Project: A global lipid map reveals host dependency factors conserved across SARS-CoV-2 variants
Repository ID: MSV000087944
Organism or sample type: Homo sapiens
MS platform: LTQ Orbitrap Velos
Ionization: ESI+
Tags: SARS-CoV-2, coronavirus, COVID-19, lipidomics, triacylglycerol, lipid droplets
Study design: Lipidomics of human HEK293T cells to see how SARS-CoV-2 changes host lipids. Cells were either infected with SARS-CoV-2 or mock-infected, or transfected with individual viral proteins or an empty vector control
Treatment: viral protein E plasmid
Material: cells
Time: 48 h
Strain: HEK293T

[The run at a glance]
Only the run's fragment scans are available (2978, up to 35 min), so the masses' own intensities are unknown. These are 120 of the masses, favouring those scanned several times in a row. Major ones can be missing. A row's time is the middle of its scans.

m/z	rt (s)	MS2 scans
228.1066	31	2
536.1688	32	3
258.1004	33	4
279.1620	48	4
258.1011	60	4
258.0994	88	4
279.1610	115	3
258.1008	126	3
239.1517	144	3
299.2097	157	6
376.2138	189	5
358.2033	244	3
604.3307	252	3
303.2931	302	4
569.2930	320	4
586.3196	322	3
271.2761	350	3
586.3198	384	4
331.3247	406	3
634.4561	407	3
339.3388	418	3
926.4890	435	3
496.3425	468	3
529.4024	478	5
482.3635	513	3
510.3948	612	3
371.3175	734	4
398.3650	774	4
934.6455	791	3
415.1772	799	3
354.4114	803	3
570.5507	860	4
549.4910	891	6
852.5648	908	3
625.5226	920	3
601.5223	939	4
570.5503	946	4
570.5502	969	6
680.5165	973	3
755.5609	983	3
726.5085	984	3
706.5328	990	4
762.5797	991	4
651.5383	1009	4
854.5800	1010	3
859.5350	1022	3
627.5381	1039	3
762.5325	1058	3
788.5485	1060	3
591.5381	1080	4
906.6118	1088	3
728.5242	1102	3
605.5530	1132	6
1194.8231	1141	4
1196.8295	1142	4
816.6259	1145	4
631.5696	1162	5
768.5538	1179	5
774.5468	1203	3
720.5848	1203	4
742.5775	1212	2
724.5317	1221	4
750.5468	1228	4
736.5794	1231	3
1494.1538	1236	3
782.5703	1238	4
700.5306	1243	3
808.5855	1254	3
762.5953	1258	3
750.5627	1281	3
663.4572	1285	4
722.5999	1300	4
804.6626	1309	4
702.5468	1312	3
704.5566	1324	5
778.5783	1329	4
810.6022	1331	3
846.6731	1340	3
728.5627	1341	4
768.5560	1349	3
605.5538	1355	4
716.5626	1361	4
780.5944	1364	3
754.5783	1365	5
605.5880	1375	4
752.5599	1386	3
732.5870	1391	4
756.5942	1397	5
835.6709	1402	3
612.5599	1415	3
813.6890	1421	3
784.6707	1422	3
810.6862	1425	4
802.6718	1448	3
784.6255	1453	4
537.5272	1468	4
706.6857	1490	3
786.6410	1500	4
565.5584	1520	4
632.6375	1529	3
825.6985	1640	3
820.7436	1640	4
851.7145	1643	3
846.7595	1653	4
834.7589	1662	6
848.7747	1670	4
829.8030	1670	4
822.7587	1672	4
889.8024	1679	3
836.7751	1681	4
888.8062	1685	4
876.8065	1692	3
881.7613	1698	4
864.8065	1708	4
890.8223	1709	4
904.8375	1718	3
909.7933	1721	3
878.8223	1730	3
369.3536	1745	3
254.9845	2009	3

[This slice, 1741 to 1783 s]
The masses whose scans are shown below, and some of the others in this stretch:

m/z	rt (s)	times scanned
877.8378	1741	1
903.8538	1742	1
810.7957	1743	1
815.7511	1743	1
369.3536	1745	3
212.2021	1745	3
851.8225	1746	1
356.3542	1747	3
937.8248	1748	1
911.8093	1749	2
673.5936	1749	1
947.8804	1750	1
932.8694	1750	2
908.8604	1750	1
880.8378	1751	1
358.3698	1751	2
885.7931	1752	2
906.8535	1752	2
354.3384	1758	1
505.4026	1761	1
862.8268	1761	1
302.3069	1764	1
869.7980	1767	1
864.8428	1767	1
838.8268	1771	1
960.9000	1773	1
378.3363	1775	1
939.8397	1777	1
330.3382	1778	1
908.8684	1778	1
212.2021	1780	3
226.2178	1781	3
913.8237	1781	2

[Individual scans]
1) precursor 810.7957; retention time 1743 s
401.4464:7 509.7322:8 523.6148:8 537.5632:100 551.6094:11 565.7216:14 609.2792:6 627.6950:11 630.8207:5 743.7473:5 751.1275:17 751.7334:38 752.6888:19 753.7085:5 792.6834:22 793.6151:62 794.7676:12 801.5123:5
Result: Ion formula probably C51H104NO5+.

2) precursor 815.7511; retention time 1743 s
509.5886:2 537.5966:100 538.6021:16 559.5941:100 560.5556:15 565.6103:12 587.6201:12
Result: Ion formula probably C51H100NaO5+. This ion alone may not settle the call.

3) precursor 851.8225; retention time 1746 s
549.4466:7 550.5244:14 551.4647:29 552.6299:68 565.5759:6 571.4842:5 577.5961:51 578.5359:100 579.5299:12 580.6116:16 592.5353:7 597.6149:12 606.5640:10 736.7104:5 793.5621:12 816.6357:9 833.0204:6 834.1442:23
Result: Ion formula probably C53H107N2O5+. A better scan would help confirm this.

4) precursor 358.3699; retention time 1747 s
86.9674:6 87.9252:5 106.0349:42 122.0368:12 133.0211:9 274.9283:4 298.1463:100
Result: Ion formula probably C22H48NO2+.

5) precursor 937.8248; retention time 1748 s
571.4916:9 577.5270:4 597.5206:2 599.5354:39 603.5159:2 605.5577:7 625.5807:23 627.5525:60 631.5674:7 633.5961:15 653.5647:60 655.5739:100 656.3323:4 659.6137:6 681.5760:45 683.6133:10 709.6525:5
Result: Composition C59H110NaO6+; not identified further. A better scan would help confirm this.

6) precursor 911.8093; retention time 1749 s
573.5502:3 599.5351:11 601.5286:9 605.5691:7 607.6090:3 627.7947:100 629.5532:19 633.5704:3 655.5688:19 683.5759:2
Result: Composition C57H108NaO6+; not identified further. A better scan would help confirm this.

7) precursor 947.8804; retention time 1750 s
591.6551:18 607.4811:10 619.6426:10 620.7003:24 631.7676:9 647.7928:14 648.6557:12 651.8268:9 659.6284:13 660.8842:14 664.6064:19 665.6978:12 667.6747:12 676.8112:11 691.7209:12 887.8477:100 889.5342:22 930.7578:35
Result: Ion formula probably C59H115N2O6+. This ion alone may not settle the call.

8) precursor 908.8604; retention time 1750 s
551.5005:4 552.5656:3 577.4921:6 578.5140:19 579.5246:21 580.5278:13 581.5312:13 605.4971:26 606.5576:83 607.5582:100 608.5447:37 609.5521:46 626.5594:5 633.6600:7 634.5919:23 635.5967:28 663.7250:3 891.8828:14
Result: Composition C57H112NO6+; not identified further. The selected precursor is its M+2 isotope peak.

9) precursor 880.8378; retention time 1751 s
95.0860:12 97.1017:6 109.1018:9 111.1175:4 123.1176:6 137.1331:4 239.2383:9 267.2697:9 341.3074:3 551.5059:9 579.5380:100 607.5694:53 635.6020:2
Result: [M+NH4]+ of TG 52:0, C55H106O6 (rule-based lipid annotation). Sum composition; the individual chains are not resolved.
Peaks:
95.0860 C7H11+
97.1017 C7H13+
109.1018 C8H13+
123.1176 C9H15+
239.2383 C16H31O+
267.2697 C18H35O+
551.5059 C35H67O4+
579.5380 C37H71O4+
607.5694 C39H75O4+

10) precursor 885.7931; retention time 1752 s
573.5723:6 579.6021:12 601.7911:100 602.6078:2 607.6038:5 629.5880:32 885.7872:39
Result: Comes out with scan 9, and the two masses fit one molecule, C55H106O6, as [M+NH4]+ there and [M+Na]+ here. That would make the ion C55H106NaO6+.

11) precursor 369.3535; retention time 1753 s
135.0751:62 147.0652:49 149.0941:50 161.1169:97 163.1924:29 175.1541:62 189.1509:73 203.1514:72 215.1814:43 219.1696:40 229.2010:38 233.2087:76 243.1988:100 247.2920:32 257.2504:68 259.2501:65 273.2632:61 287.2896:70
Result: Composition C27H45+; not identified further. A better scan would help confirm this. Some main peaks are unassigned, so the spectrum may be mixed.

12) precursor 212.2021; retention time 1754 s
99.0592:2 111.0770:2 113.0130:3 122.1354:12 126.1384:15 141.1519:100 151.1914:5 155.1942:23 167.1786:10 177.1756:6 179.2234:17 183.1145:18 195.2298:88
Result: Composition C13H26NO+; not identified further. Some main peaks are unassigned, so the spectrum may be mixed.

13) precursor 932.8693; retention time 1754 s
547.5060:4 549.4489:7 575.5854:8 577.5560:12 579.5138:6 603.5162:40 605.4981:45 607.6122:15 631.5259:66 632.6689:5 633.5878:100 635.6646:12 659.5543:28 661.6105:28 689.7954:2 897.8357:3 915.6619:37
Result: Composition C59H114NO6+; not identified further.

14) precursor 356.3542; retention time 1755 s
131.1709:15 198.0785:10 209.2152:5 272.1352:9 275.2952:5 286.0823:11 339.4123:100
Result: Composition C22H46NO2+; not identified further. Some main peaks are unassigned, so the spectrum may be mixed.

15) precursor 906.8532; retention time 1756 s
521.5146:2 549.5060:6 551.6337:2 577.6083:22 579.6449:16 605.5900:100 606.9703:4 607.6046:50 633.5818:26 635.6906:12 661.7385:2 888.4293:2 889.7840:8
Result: Ion C57H112NO6+, likely [M+NH4]+ of C57H108O6; structure open. Likely class: Glycerolipids.
Peaks:
605.5900 C40H77O3+
607.6046 C40H79O3+

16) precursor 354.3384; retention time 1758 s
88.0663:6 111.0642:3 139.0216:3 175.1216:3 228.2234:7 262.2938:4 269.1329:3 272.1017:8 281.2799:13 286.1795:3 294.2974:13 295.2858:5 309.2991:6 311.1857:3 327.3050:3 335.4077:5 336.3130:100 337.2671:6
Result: Ion formula probably C22H44NO2+. Some main peaks are unassigned, so the spectrum may be mixed.

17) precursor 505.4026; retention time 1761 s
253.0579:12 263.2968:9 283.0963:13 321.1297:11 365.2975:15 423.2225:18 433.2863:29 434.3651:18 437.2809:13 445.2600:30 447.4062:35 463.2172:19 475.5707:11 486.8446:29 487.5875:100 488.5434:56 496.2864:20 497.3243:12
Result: Ion formula probably C30H53N2O4+. A better scan would help confirm this. Some main peaks are unassigned, so the spectrum may be mixed.

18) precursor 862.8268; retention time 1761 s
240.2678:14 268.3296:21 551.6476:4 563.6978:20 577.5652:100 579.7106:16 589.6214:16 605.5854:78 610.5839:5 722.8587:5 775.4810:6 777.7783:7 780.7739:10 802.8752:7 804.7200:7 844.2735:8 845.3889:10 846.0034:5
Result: Ion formula probably C55H108NO5+. A better scan would help confirm this.

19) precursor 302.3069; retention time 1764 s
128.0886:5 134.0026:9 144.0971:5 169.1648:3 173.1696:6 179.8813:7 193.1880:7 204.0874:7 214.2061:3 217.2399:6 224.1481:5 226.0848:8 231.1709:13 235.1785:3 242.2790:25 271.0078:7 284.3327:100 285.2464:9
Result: Composition C18H40NO2+; not identified further. Some main peaks are unassigned, so the spectrum may be mixed.

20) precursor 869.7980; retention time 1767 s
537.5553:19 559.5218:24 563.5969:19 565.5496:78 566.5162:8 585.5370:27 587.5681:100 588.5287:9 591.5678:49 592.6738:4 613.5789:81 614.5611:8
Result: Ion formula probably C55H106NaO5+. This ion alone may not settle the call.

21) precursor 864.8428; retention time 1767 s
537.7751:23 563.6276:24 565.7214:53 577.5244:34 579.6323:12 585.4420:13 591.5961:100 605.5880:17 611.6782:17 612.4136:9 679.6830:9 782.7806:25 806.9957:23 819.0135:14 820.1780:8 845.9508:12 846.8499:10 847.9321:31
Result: Ion formula probably C55H110NO5+.

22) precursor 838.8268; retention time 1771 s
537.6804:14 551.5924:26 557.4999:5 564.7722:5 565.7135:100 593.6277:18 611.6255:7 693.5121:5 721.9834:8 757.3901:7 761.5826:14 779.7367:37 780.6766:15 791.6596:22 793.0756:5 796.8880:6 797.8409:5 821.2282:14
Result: Ion formula probably C53H108NO5+. A better scan would help confirm this.

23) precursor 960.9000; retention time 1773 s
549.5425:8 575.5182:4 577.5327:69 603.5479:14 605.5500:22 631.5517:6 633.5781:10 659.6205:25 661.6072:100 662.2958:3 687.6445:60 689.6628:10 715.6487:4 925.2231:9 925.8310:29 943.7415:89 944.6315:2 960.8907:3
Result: Composition C61H118NO6+; not identified further.

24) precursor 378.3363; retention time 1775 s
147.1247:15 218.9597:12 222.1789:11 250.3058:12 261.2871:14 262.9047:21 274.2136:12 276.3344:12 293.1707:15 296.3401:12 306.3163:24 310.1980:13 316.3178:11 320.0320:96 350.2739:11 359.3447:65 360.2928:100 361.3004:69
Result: Composition C22H45NNaO2+; not identified further. This ion alone may not settle the call. Some main peaks are unassigned, so the spectrum may be mixed.

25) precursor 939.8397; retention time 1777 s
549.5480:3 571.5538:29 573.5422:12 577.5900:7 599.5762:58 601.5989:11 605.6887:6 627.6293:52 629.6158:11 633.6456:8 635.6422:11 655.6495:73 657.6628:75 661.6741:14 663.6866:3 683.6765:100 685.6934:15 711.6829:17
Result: Ion formula probably C59H112NaO6+. A better scan would help confirm this.

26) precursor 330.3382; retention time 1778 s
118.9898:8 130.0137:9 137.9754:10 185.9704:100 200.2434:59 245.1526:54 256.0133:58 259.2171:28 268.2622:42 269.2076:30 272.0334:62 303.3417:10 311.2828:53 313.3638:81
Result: Ion formula probably C20H44NO2+. Some main peaks are unassigned, so the spectrum may be mixed.

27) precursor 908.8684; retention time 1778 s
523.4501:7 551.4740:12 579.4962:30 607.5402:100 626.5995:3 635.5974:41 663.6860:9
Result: Ion formula probably C57H114NO6+. Some main peaks are unassigned, so the spectrum may be mixed.

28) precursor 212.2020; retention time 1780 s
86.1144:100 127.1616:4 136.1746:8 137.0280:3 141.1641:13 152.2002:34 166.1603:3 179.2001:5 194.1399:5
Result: Ion formula probably C13H26NO+. Some main peaks are unassigned, so the spectrum may be mixed.

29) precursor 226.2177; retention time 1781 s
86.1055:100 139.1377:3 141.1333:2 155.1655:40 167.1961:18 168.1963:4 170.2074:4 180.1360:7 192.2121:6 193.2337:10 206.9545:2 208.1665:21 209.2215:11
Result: Ion formula probably C14H28NO+. A better scan would help confirm this. Some main peaks are unassigned, so the spectrum may be mixed.

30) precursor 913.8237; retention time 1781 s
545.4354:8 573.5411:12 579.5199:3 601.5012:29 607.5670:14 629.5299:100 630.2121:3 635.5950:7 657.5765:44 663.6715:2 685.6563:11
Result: Composition C57H110NaO6+; not identified further. A better scan would help confirm this.

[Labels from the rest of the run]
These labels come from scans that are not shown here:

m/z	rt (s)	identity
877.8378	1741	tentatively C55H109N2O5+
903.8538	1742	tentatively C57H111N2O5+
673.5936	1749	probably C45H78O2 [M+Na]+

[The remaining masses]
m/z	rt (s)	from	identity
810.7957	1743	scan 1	tentatively C51H104NO5+
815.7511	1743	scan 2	tentatively C51H100NaO5+
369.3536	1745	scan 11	probably C27H45+ (the spectrum may be mixed)
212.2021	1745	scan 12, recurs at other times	probably C13H26NO+ (the spectrum may be mixed) (perhaps background, or a peak's tail)
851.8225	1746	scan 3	tentatively C53H107N2O5+
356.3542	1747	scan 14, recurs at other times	probably C22H46NO2+ (the spectrum may be mixed) (perhaps background, or a peak's tail)
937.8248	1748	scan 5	probably C59H110NaO6+
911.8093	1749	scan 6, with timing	probably [M+Na]+ of the molecule that gives 906.8535 (C57H108O6)
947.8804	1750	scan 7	tentatively C59H115N2O6+
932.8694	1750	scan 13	probably C59H114NO6+
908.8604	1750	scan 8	perhaps an isotope peak of C57H112NO6+
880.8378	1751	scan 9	TG 52:0, C55H106O6 [M+NH4]+
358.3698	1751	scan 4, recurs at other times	tentatively C22H48NO2+ (perhaps background, or a peak's tail)
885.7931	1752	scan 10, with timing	probably [M+Na]+ of the molecule that gives 880.8378 (TG 52:0)
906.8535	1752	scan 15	probably C57H108O6 [M+NH4]+
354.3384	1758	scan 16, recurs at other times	tentatively C22H44NO2+ (the spectrum may be mixed) (perhaps background, or a peak's tail)
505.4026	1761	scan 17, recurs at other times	tentatively C30H53N2O4+ (the spectrum may be mixed) (perhaps background, or a peak's tail)
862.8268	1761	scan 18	tentatively C55H108NO5+
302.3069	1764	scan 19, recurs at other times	probably C18H40NO2+ (the spectrum may be mixed) (perhaps background, or a peak's tail)
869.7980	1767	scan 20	tentatively C55H106NaO5+
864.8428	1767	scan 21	tentatively C55H110NO5+
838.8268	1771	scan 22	tentatively C53H108NO5+
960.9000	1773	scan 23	probably C61H118NO6+
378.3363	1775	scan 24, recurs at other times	probably C22H45NNaO2+ (the spectrum may be mixed) (perhaps background, or a peak's tail)
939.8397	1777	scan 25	tentatively C59H112NaO6+
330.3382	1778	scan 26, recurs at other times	tentatively C20H44NO2+ (the spectrum may be mixed) (perhaps background, or a peak's tail)
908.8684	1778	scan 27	tentatively C57H114NO6+ (the spectrum may be mixed)
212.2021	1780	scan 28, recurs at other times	tentatively C13H26NO+ (the spectrum may be mixed) (perhaps background, or a peak's tail)
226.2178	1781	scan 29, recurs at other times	tentatively C14H28NO+ (the spectrum may be mixed) (perhaps background, or a peak's tail)
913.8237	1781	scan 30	probably C57H110NaO6+

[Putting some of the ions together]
- At 1751 s, 2 masses probably come from one molecule, TG 52:0 (C55H106O6): 880.8378 [M+NH4]+ and 885.7931 [M+Na]+.
- At 1752 s, 2 masses probably come from one molecule, C57H108O6: 906.8535 [M+NH4]+ and 911.8093 [M+Na]+.